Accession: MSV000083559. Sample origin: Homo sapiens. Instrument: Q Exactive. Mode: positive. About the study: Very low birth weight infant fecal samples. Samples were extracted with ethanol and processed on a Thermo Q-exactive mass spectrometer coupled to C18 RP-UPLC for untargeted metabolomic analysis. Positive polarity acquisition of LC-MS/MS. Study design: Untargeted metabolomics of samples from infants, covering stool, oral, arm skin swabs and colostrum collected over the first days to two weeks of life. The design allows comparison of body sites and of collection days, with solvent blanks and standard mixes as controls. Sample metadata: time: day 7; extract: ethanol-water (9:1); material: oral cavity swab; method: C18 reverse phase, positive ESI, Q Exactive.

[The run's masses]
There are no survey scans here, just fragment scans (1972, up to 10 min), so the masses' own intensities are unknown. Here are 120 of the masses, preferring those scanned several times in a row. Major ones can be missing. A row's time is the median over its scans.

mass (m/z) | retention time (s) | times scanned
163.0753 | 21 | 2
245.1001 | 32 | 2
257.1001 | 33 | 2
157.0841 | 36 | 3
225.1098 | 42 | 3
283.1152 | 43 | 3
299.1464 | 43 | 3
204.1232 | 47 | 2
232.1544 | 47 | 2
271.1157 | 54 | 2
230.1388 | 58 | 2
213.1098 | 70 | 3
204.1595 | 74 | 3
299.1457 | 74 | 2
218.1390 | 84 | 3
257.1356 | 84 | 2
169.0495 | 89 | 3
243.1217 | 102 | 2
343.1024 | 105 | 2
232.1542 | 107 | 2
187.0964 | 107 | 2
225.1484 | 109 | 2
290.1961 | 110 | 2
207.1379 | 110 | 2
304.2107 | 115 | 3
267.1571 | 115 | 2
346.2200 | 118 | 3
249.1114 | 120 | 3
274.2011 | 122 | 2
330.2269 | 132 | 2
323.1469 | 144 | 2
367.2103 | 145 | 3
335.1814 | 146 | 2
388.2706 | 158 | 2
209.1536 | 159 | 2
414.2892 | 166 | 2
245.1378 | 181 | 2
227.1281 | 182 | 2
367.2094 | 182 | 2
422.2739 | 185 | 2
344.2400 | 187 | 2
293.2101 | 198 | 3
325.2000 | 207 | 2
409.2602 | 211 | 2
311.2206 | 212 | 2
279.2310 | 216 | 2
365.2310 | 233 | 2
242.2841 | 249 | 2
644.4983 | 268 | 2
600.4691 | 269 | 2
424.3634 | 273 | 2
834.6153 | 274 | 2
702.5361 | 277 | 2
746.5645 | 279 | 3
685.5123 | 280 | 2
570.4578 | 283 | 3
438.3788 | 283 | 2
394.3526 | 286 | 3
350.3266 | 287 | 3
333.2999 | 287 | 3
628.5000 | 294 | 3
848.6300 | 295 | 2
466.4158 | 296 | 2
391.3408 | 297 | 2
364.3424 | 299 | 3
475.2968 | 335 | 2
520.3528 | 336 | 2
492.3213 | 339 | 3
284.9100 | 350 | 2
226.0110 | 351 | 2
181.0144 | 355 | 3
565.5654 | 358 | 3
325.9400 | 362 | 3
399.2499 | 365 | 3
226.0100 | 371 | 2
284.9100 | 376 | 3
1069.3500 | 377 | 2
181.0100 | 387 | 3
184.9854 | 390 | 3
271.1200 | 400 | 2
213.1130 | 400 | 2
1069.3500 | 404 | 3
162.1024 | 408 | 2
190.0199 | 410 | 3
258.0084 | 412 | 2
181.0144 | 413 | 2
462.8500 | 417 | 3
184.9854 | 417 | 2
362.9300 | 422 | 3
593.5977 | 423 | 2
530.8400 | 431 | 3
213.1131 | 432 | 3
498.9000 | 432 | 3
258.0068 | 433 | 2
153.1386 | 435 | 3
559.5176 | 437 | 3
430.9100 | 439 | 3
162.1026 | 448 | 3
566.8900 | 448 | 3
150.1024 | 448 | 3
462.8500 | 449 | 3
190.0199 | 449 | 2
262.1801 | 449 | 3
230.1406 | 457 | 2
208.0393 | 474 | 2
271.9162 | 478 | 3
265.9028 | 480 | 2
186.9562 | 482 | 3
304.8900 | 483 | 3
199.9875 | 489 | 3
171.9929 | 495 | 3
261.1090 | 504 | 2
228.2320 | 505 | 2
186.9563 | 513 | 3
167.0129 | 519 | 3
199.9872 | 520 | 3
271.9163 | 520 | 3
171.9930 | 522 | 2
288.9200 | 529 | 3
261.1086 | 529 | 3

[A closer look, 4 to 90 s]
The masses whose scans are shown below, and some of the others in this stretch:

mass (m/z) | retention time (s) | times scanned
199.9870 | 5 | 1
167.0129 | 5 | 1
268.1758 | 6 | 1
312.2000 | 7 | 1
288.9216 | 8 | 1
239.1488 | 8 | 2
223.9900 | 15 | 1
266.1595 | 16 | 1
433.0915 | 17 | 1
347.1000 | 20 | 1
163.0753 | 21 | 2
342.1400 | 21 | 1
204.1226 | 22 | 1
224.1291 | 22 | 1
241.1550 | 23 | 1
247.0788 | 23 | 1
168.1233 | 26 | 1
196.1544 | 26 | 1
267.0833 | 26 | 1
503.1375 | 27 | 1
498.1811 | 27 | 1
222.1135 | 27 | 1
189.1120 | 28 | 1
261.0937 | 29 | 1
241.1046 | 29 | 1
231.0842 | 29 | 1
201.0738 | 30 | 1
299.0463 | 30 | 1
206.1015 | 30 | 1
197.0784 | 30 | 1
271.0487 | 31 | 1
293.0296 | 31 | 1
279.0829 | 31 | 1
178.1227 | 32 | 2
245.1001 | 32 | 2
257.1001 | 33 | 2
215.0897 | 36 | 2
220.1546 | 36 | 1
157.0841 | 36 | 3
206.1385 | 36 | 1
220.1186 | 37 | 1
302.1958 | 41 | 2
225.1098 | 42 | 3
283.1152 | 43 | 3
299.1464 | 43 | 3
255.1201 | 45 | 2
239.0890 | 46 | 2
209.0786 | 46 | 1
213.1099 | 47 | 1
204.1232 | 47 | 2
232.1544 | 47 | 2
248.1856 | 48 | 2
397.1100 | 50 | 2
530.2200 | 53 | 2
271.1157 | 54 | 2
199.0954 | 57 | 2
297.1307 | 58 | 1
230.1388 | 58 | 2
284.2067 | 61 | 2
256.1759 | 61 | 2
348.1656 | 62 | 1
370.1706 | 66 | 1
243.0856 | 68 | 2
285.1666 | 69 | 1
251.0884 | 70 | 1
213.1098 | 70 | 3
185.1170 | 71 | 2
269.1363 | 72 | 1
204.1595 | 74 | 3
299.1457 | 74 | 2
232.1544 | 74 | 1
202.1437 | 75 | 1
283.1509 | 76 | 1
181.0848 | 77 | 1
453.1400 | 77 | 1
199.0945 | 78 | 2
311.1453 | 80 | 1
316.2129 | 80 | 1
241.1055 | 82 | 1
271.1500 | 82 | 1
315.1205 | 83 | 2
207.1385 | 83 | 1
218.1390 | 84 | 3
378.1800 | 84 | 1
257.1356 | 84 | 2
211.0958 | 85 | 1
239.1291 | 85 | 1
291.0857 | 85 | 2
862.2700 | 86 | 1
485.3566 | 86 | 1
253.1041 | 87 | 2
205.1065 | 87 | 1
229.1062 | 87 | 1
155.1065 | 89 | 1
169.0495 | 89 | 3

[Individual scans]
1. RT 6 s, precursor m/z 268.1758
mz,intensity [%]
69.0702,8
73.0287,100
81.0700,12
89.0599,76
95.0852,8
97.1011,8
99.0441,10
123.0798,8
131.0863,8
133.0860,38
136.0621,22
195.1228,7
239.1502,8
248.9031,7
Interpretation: Likely formula C11H22O6 ([M+NH4]+, ion C11H26NO6+).
Fragment ions: 239.1502 C10H23O6+ (CH3N lost) | 195.1228 C8H19O5+ (C3H7NO lost) | 133.0860 C6H13O3+ | 131.0863 C10H11+ | 123.0798 C8H11O+ | 99.0441 C5H7O2+ | 97.1011 C7H13+ | 95.0852 C7H11+ | 89.0599 C4H9O2+ | 81.0700 C6H9+ | 73.0287 C3H5O2+ | 69.0702 C5H9+
Chance of each structure for C11H22O6 [M+NH4]+: CCOCCOCCOCCOCCOC=O (in silico), p=0.10 | 3-[2-[2-[2-(2-hydroxyethoxy)ethoxy]ethoxy]ethoxy]propanal, O=CCCOCCOCCOCCOCCO, p=0.09 | 2-[2-[2-[2-(oxiran-2-ylmethoxy)ethoxy]ethoxy]ethoxy]ethanol, OCCOCCOCCOCCOCC1CO1, p=0.04 | something else, p=0.77

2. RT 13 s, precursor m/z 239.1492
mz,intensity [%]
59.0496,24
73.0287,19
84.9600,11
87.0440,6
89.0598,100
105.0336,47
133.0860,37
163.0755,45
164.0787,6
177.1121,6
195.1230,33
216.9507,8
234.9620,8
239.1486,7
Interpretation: The ion is C10H23O6+. Class: Organooxygen compounds. Possibly formed in the source.
Fragment ions: 239.1486 C10H23O6+ (precursor) | 195.1230 C8H19O5+ (C2H4O lost) | 177.1121 C8H17O4+ (C2H6O2 lost) | 133.0860 C6H13O3+ | 105.0336 C7H5O+ | 89.0598 C4H9O2+ | 87.0440 C4H7O2+ | 73.0287 C3H5O2+ | 59.0496 C3H7O+

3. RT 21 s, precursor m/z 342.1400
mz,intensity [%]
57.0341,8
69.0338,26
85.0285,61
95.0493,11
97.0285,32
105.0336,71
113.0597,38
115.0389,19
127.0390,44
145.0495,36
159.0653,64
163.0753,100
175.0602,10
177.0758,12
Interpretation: Likely formula C12H20O10 ([M+NH4]+, ion C12H24NO10+).
Fragment ions: 177.0758 C7H13O5+ | 175.0602 C7H11O5+ | 163.0753 C10H11O2+ | 159.0653 C7H11O4+ | 145.0495 C6H9O4+ | 127.0390 C6H7O3+ | 115.0389 C5H7O3+ | 113.0597 C6H9O2+ | 105.0336 C7H5O+ | 97.0285 C5H5O2+ | 95.0493 C6H7O+ | 85.0285 C4H5O2+ | 69.0338 C4H5O+ | 57.0341 C3H5O+

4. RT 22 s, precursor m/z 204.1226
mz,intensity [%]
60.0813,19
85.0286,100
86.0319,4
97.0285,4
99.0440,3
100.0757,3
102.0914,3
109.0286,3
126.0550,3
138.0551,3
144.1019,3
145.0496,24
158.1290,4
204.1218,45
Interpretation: Acetylcarnitine, C9H18NO4, [M]+, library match (level 2). SMILES C(C)(=O)OC(CC(=O)O)C[N+](C)(C)C In shorthand, CAR 2:0.
Fragment ions: 204.1218 C9H18NO4+ (precursor) | 145.0496 C6H9O4+ (C3H9N lost) | 144.1019 C7H14NO2+ (C2H4O2 lost) | 85.0286 C4H5O2+ acylcarnitine marker | 60.0813 C3H10N+ protonated trimethylamine

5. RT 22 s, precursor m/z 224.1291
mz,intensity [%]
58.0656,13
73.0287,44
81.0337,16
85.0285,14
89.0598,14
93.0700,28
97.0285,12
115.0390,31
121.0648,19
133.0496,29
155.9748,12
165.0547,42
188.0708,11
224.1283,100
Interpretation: The ion is C12H18NO3+.
Fragment ions: 224.1283 C12H18NO3+ (precursor) | 165.0547 C9H9O3+ (C3H9N lost) | 121.0648 C8H9O+ | 115.0390 C5H7O3+ | 97.0285 C5H5O2+ | 93.0700 C7H9+ | 85.0285 C4H5O2+ | 81.0337 C5H5O+ | 73.0287 C3H5O2+ | 58.0656 C3H8N+

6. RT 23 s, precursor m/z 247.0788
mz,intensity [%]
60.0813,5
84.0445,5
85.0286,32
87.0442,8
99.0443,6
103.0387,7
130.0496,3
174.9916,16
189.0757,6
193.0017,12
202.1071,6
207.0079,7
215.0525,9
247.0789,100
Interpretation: Likely formula C8H16O7 ([M+Na]+, ion C8H16NaO7+).
Fragment ions: 247.0789 C8H16NaO7+ (precursor) | 215.0525 C7H12NaO6+ (CH4O lost) | 189.0757 C8H13O5+ | 103.0387 C4H7O3+ | 99.0443 C5H7O2+ | 87.0442 C4H7O2+ | 85.0286 C4H5O2+
Chance of each structure for C8H16O7 [M+Na]+: 2-(1,2-dihydroxyethyl)-6-methoxyoxane-3,4,5-triol, COC1OC(C(O)CO)C(O)C(O)C1O, p=0.10 | 2-(hydroxymethyl)-2,6-dimethoxyoxane-3,4,5-triol, COC1OC(CO)(OC)C(O)C(O)C1O, p=0.07 | something else, p=0.83

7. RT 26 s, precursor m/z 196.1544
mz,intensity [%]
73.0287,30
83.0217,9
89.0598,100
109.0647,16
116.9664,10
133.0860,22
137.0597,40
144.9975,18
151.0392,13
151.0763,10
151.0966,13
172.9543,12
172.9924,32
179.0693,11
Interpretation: Ion formula probably C8H22NO4+.
Fragment ions: 151.0966 C6H15O4+ (C2H7N lost) | 133.0860 C6H13O3+ | 89.0598 C4H9O2+ | 73.0287 C3H5O2+
Chance of each structure for C8H18O4 [M+NH4]+: 2-[2-(2-Ethoxyethoxy)ethoxy]ethanol, CCOCCOCCOCCO, p=0.22 | something else, p=0.78

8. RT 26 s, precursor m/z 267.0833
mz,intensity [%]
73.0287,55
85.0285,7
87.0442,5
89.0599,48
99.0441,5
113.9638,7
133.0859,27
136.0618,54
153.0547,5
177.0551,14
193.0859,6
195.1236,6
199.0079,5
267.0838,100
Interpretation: Ion formula probably C11H16NaO6+. This scan alone may not settle the call.
Fragment ions: 267.0838 C11H16NaO6+ (precursor) | 193.0859 C11H13O3+ | 177.0551 C10H9O3+ | 153.0547 C8H9O3+ | 133.0859 C6H13O3+ | 99.0441 C5H7O2+ | 89.0599 C4H9O2+ | 87.0442 C4H7O2+ | 85.0285 C4H5O2+ | 73.0287 C3H5O2+

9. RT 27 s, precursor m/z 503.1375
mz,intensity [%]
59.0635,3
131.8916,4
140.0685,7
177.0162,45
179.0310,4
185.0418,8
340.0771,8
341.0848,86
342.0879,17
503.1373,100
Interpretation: Likely formula C19H28O14 ([M+Na]+, ion C19H28NaO14+). Class: Organooxygen compounds.
Fragment ions: 503.1373 C19H28NaO14+ (precursor) | 341.0848 C13H18NaO9+ | 185.0418 C6H10NaO5+ | 179.0310 C7H8NaO4+ | 177.0162 C7H6NaO4+
Chance of each structure for C19H28O14 [M+Na]+: COc1cc(O)cc(OC2OC(CO)C(O)C(O)C2O)c1OC1OC(CO)C(O)C(O)C1O (in silico), p=0.11 | COc1c(OC2OC(CO)C(O)C(O)C2O)ccc(OC2OC(CO)C(O)C(O)C2O)c1O (in silico), p=0.04 | COc1cc(OC2OC(CO)C(O)C(O)C2O)cc(O)c1OC1OC(CO)C(O)C(O)C1O (in silico), p=0.04 | something else, p=0.81

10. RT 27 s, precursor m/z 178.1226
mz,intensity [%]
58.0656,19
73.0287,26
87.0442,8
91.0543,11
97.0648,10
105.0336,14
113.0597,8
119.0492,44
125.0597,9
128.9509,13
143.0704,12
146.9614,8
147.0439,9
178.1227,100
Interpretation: [M]+ of C11H16NO; a weak lead is trimethyl(phenacyl)azanium, C[N+](C)(C)CC(=O)c1ccccc1 or something close to it.

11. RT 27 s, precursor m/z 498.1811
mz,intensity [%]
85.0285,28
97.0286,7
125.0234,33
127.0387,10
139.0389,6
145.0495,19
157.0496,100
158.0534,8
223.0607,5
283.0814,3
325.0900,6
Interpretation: Appears at about the same time as scan 9, and together they fit one molecule, C19H28O14, as [M+Na]+ there and [M+NH4]+ here. So this ion is probably C19H32NO14+.
Fragment ions: 223.0607 C11H11O5+ | 157.0496 C7H9O4+ | 145.0495 C6H9O4+ | 139.0389 C7H7O3+ | 127.0387 C6H7O3+ | 125.0234 C6H5O3+ | 97.0286 C5H5O2+ | 85.0285 C4H5O2+
Chance of each structure for C19H28O14 [M+NH4]+: COc1cc(OC2OC(COC3OC(CO)C(O)C(O)C3O)C(O)C(O)C2O)cc(O)c1O (in silico), p=0.09 | COc1c(O)cc(OC2OC(COC3OC(CO)C(O)C(O)C3O)C(O)C(O)C2O)cc1O (in silico), p=0.04 | something else, p=0.87

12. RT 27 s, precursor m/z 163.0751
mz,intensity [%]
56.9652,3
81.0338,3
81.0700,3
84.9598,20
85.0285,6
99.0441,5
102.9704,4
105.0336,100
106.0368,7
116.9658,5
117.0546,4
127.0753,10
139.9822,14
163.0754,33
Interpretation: The ion is C10H11O2+.
Fragment ions: 163.0754 C10H11O2+ (precursor) | 105.0336 C7H5O+ (C3H6O lost) | 99.0441 C5H7O2+ (C5H4 lost) | 85.0285 C4H5O2+ (C6H6 lost)
Chance of each structure: Benzoylacetone, CC(=O)CC(=O)c1ccccc1 as [M+H]+, p=0.26 | 3-hydroxypropyl benzoate, O=C(OCCCO)c1ccccc1 as [M+H-H2O]+, p=0.06 | Allyl benzoate, C=CCOC(=O)c1ccccc1 as [M+H]+, p=0.06 | CC(C)C(=O)c1ccc(O)c(O)c1 as [M+H-H2O]+, p=0.04 | something else, p=0.58

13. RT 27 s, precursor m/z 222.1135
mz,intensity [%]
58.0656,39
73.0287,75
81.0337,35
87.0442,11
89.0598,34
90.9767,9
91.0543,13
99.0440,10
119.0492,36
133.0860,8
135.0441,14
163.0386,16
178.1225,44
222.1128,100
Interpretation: Likely formula C12H15NO3 ([M+H]+, ion C12H16NO3+).
Fragment ions: 222.1128 C12H16NO3+ (precursor) | 178.1225 C11H16NO+ (CO2 lost) | 163.0386 C9H7O3+ (C3H9N lost) | 135.0441 C8H7O2+ (C4H9NO lost) | 119.0492 C8H7O+ | 99.0440 C5H7O2+ | 91.0543 C7H7+ | 87.0442 C4H7O2+ | 81.0337 C5H5O+ | 73.0287 C3H5O2+ | 58.0656 C3H8N+

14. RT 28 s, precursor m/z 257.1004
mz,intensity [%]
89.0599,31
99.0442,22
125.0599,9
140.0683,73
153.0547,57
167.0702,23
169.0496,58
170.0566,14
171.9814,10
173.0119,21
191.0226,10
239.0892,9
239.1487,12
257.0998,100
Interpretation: Mass differences fit H2O to 239.0892. Low-mass fragments fit 153.0547 C8H9O3+, 125.0599 C7H9O2+, 99.0442 C5H7O2+, 89.0599 C4H9O2+. Possible markers: 89.0599 (polyethylene glycol unit).

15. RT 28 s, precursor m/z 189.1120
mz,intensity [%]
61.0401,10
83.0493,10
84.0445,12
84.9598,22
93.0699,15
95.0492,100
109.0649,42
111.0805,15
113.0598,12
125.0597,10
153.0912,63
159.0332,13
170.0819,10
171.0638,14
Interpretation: Likely formula C9H16O4 ([M+H]+, ion C9H17O4+).
Fragment ions: 153.0912 C9H13O2+ (2 H2O lost) | 125.0597 C7H9O2+ | 113.0598 C6H9O2+ (C3H8O2 lost) | 111.0805 C7H11O+ (C2H6O3 lost) | 109.0649 C7H9O+ | 95.0492 C6H7O+ | 93.0699 C7H9+ | 83.0493 C5H7O+

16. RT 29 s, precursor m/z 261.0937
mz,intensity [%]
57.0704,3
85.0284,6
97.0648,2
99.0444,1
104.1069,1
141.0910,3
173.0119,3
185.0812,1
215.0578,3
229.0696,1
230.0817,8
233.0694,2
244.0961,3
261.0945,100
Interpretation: Low-mass fragments fit 99.0444 C5H7O2+, 85.0284 C4H5O2+, 57.0704 C4H9+.

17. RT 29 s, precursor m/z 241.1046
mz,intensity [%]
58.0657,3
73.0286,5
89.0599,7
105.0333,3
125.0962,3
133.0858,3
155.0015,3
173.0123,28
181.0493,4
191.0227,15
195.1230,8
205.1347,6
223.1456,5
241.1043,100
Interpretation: Ion formula probably C10H18NaO5+. This ion alone may not settle the call.

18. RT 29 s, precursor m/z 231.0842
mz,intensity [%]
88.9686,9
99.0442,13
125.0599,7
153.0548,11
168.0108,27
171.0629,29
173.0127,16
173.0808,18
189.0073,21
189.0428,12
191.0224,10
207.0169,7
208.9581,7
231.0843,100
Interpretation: Likely formula C8H16O6 ([M+Na]+, ion C8H16NaO6+).

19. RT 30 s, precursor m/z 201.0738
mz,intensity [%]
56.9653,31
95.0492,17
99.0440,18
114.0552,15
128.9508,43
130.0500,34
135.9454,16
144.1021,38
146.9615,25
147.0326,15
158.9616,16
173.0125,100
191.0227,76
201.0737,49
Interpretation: Ion formula probably C7H14NaO5+. This spectrum alone may not be enough to confirm it. Much of the strong signal is not assigned to this ion.

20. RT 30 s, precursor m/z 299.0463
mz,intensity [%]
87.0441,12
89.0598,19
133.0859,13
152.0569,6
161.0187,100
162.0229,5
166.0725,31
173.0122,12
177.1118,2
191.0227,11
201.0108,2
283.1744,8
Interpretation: Low-mass fragments fit 89.0598 C4H9O2+, 87.0441 C4H7O2+. Possible markers: 89.0598 (polyethylene glycol unit).

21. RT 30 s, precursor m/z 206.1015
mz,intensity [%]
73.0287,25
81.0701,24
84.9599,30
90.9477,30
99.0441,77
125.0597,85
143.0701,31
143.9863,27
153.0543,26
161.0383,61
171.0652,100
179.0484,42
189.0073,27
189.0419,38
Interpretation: Likely formula C8H12O5 ([M+NH4]+, ion C8H16NO5+).
Fragment ions: 171.0652 C8H11O4+ (H2O + NH3 lost) | 153.0543 C8H9O3+ (2 H2O + NH3 lost) | 143.0701 C7H11O3+ (CH5NO2 lost) | 125.0597 C7H9O2+ | 99.0441 C5H7O2+ | 81.0701 C6H9+ | 73.0287 C3H5O2+

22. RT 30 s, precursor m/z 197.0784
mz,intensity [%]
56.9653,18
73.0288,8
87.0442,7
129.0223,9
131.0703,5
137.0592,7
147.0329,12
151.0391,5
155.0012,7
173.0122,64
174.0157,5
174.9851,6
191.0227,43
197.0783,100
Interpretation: Ion formula probably C8H14NaO4+. This scan alone may not settle the call. Much of the strong signal is not assigned to this ion.

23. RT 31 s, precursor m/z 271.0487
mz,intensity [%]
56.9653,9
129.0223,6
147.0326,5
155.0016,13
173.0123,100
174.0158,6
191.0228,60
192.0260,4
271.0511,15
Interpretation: Likely metal adduct ion.

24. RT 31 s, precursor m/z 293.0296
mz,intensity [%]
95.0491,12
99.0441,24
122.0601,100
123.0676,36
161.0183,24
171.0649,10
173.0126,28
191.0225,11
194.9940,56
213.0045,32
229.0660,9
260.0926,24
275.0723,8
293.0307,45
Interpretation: No confident match or formula.

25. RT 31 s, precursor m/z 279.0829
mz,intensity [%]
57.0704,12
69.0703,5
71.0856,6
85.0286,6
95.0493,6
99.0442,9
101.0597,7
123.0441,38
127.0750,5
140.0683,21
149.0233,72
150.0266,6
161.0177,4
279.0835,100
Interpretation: Ion formula probably C12H16NaO6+. This scan alone may not settle the call.
Fragment ions: 279.0835 C12H16NaO6+ (precursor) | 149.0233 C8H5O3+ | 127.0750 C7H11O2+ | 123.0441 C7H7O2+ | 101.0597 C5H9O2+ | 99.0442 C5H7O2+ | 95.0493 C6H7O+ | 85.0286 C4H5O2+ | 71.0856 C5H11+ | 69.0703 C5H9+ | 57.0704 C4H9+

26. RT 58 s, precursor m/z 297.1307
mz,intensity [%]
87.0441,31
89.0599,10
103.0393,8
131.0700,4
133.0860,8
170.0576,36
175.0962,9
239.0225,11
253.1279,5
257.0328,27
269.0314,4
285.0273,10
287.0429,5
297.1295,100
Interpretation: The ion is C13H22NaO6+. This ion alone may not settle the call.
Fragment ions: 297.1295 C13H22NaO6+ (precursor) | 175.0962 C8H15O4+ | 170.0576 C8H10O4+• | 133.0860 C6H13O3+ | 131.0700 C6H11O3+ | 103.0393 C4H7O3+ | 89.0599 C4H9O2+ | 87.0441 C4H7O2+

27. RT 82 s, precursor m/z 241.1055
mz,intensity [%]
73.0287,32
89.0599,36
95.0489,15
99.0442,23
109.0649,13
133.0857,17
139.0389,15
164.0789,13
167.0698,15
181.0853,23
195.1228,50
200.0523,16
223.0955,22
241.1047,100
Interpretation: Mass differences fit H2O to 223.0955, C2H4O2 to 181.0853. Low-mass fragments fit 109.0649 C7H9O+, 99.0442 C5H7O2+, 89.0599 C4H9O2+, 73.0287 C3H5O2+. Possible markers: 89.0599 (polyethylene glycol unit).

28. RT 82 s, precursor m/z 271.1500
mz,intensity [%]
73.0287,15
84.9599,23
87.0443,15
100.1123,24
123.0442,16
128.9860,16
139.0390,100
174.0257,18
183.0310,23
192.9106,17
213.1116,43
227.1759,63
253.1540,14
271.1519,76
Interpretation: Low-mass fragments fit 87.0443 C4H7O2+, 73.0287 C3H5O2+.

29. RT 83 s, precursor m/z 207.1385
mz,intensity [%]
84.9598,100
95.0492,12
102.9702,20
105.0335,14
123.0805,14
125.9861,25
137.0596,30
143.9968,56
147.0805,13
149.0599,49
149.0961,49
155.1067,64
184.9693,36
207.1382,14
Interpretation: Likely formula C13H18O2 ([M+H]+, ion C13H19O2+).
Fragment ions: 207.1382 C13H19O2+ (precursor) | 155.1067 C9H15O2+ (C4H4 lost) | 149.0961 C10H13O+ (C3H6O lost) | 149.0599 C9H9O2+ (C4H10 lost) | 147.0805 C10H11O+ (C3H8O lost) | 137.0596 C8H9O2+ (C5H10 lost) | 123.0805 C8H11O+ (C5H8O lost) | 105.0335 C7H5O+ | 95.0492 C6H7O+

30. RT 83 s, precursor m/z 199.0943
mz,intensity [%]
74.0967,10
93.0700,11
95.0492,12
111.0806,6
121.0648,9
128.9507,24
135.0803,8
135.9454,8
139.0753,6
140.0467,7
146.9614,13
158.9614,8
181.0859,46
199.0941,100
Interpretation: Unassigned.

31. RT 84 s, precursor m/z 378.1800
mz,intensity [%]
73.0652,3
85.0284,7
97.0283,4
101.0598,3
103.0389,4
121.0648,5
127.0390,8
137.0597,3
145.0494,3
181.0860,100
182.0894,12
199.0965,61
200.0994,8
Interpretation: Low-mass fragments fit 127.0390 C6H7O3+, 85.0284 C4H5O2+.

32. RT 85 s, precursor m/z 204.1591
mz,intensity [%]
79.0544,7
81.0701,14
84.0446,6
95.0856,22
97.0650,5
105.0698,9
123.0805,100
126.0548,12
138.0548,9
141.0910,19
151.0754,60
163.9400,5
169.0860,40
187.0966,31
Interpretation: Likely formula C10H18O3 ([M+NH4]+, ion C10H22NO3+).
Fragment ions: 141.0910 C8H13O2+ | 123.0805 C8H11O+ | 105.0698 C8H9+ | 97.0650 C6H9O+ | 95.0856 C7H11+ | 81.0701 C6H9+ | 79.0544 C6H7+

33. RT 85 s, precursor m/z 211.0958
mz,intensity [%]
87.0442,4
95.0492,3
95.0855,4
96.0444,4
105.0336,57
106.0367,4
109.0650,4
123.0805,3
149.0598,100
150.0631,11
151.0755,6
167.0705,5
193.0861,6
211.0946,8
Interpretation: [M+H]+ of C11H14O4; a weak lead is 2-(2-Hydroxyethoxy)ethyl benzoate, O=C(OCCOCCO)c1ccccc1 or something close to it. Class: Benzene and substituted derivatives.
Fragment ions: 211.0946 C11H15O4+ (precursor) | 193.0861 C11H13O3+ (H2O lost) | 167.0705 C9H11O3+ (C2H4O lost) | 151.0755 C9H11O2+ (C2H4O2 lost) | 149.0598 C9H9O2+ (C2H6O2 lost) | 109.0650 C7H9O+ | 105.0336 C7H5O+ | 95.0855 C7H11+ | 87.0442 C4H7O2+
Chance of each structure for C11H14O4 [M+H]+: 2-(2-Hydroxyethoxy)ethyl benzoate, O=C(OCCOCCO)c1ccccc1, p=0.42 | something else, p=0.58

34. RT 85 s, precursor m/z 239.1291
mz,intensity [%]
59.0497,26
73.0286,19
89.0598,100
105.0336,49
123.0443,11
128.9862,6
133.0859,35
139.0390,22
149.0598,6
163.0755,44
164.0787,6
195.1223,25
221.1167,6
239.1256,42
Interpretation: Likely formula C13H18O4 ([M+H]+, ion C13H19O4+). This scan alone may not settle the call.
Fragment ions: 239.1256 C13H19O4+ (precursor) | 221.1167 C13H17O3+ (H2O lost) | 163.0755 C10H11O2+ (C3H8O2 lost) | 149.0598 C9H9O2+ (C4H10O2 lost) | 139.0390 C7H7O3+ | 133.0859 C6H13O3+ | 123.0443 C7H7O2+ | 105.0336 C7H5O+ | 89.0598 C4H9O2+ | 73.0286 C3H5O2+ | 59.0497 C3H7O+

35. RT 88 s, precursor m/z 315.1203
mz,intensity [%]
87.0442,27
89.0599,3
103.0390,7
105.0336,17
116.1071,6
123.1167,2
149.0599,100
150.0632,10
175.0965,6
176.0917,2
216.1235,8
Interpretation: The ion is C16H20NaO5+. This ion alone may not settle the call.
Fragment ions: 175.0965 C8H15O4+ | 149.0599 C9H9O2+ | 105.0336 C7H5O+ | 103.0390 C4H7O3+ | 87.0442 C4H7O2+

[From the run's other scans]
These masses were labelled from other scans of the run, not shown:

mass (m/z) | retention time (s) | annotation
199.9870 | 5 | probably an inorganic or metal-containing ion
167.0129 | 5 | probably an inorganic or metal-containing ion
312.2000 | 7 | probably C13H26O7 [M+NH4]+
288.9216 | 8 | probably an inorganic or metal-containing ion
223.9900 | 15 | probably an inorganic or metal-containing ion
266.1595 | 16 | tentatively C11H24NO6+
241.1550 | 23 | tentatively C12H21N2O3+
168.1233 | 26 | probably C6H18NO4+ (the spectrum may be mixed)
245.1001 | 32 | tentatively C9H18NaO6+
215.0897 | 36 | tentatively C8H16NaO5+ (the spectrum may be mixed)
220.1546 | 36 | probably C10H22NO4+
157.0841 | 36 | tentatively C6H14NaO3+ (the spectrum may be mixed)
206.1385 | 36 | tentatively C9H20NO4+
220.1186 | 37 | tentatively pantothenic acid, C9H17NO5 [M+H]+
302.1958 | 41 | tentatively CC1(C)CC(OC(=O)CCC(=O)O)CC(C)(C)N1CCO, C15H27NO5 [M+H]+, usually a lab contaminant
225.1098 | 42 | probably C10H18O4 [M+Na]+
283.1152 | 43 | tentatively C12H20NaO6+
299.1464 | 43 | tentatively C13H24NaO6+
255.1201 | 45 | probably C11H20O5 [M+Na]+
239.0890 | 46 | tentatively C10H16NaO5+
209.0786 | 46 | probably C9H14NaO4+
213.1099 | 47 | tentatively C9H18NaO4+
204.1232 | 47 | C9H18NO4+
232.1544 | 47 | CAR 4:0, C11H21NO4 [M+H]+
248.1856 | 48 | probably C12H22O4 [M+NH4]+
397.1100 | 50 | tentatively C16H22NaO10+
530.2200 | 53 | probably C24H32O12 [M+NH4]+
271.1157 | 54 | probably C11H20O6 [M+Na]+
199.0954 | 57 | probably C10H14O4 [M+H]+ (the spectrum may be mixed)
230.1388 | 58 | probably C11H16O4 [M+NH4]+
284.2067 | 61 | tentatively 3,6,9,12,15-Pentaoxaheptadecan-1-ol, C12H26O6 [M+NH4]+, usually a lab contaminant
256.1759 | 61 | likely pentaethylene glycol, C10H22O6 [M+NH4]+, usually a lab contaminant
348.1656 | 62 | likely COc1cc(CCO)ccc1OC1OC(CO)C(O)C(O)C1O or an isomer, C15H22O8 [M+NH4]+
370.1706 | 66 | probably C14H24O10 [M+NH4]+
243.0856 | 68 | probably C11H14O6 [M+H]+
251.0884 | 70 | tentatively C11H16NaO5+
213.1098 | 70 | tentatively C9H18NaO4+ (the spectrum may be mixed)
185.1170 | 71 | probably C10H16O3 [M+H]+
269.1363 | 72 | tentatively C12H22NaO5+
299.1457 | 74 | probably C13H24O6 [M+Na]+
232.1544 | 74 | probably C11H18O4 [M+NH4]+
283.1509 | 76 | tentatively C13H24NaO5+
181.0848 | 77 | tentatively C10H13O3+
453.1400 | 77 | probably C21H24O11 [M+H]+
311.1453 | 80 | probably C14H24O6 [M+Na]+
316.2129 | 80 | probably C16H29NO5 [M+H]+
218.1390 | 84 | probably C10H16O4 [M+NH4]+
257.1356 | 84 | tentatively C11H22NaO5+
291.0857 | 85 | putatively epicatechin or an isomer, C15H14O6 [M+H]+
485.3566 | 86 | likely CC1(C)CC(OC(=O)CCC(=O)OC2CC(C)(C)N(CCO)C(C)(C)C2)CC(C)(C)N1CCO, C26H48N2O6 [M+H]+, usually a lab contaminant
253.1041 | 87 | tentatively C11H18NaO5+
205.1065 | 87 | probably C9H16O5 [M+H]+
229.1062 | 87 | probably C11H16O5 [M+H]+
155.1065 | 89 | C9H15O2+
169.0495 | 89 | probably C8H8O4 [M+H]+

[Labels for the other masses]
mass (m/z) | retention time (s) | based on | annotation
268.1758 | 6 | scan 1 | probably C11H22O6 [M+NH4]+
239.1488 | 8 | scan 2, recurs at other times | C10H23O6+ (perhaps background, or a peak's tail)
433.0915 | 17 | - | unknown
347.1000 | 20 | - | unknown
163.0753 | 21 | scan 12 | C10H11O2+
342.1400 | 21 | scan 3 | probably C12H20O10 [M+NH4]+
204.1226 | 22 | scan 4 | putatively Acetylcarnitine, C9H18NO4 [M]+
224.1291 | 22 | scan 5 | C12H18NO3+
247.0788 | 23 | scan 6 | probably C8H16O7 [M+Na]+
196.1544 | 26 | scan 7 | tentatively C8H22NO4+
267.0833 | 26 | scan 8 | tentatively C11H16NaO6+
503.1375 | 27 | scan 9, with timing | probably [M+Na]+ of the molecule that gives 498.1811 (C19H28O14)
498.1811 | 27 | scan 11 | probably C19H28O14 [M+NH4]+
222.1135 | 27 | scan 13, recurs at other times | probably C12H15NO3 [M+H]+ (perhaps background, or a peak's tail)
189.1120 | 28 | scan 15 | probably C9H16O4 [M+H]+
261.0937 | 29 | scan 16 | unknown
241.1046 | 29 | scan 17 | tentatively C10H18NaO5+
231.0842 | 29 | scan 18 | probably C8H16O6 [M+Na]+
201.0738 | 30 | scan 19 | tentatively C7H14NaO5+ (the spectrum may be mixed)
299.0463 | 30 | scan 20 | unknown
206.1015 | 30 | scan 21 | probably C8H12O5 [M+NH4]+
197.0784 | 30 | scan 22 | tentatively C8H14NaO4+ (the spectrum may be mixed)
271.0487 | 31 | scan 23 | probably a metal adduct ion
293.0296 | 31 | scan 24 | unknown
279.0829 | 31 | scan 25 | tentatively C12H16NaO6+
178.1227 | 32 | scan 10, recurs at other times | tentatively trimethyl(phenacyl)azanium or an isomer, C11H16NO [M]+ (perhaps background, or a peak's tail)
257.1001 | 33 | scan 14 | unknown
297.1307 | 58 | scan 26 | probably C13H22NaO6+
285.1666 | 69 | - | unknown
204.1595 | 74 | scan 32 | probably C10H18O3 [M+NH4]+
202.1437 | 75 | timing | probably [M+NH4]+ of the molecule that gives 185.1170 (C10H16O3)
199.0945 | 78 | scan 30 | unknown
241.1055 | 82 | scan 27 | unknown
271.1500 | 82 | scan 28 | unknown
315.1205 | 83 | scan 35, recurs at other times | probably C16H20NaO5+ (perhaps background, or a peak's tail)
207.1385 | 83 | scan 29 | probably C13H18O2 [M+H]+
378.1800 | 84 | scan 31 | unknown
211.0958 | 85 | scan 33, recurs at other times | tentatively 2-(2-Hydroxyethoxy)ethyl benzoate or an isomer, C11H14O4 [M+H]+, usually a lab contaminant (perhaps background, or a peak's tail)
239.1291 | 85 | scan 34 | probably C13H18O4 [M+H]+
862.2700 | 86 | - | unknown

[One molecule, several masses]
- At 27 s, 2 masses probably come from one molecule, C19H28O14: 498.1811 [M+NH4]+ and 503.1375 [M+Na]+.
- At 71 s, 2 masses probably come from one molecule, C10H16O3: 185.1170 [M+H]+ and 202.1437 [M+NH4]+.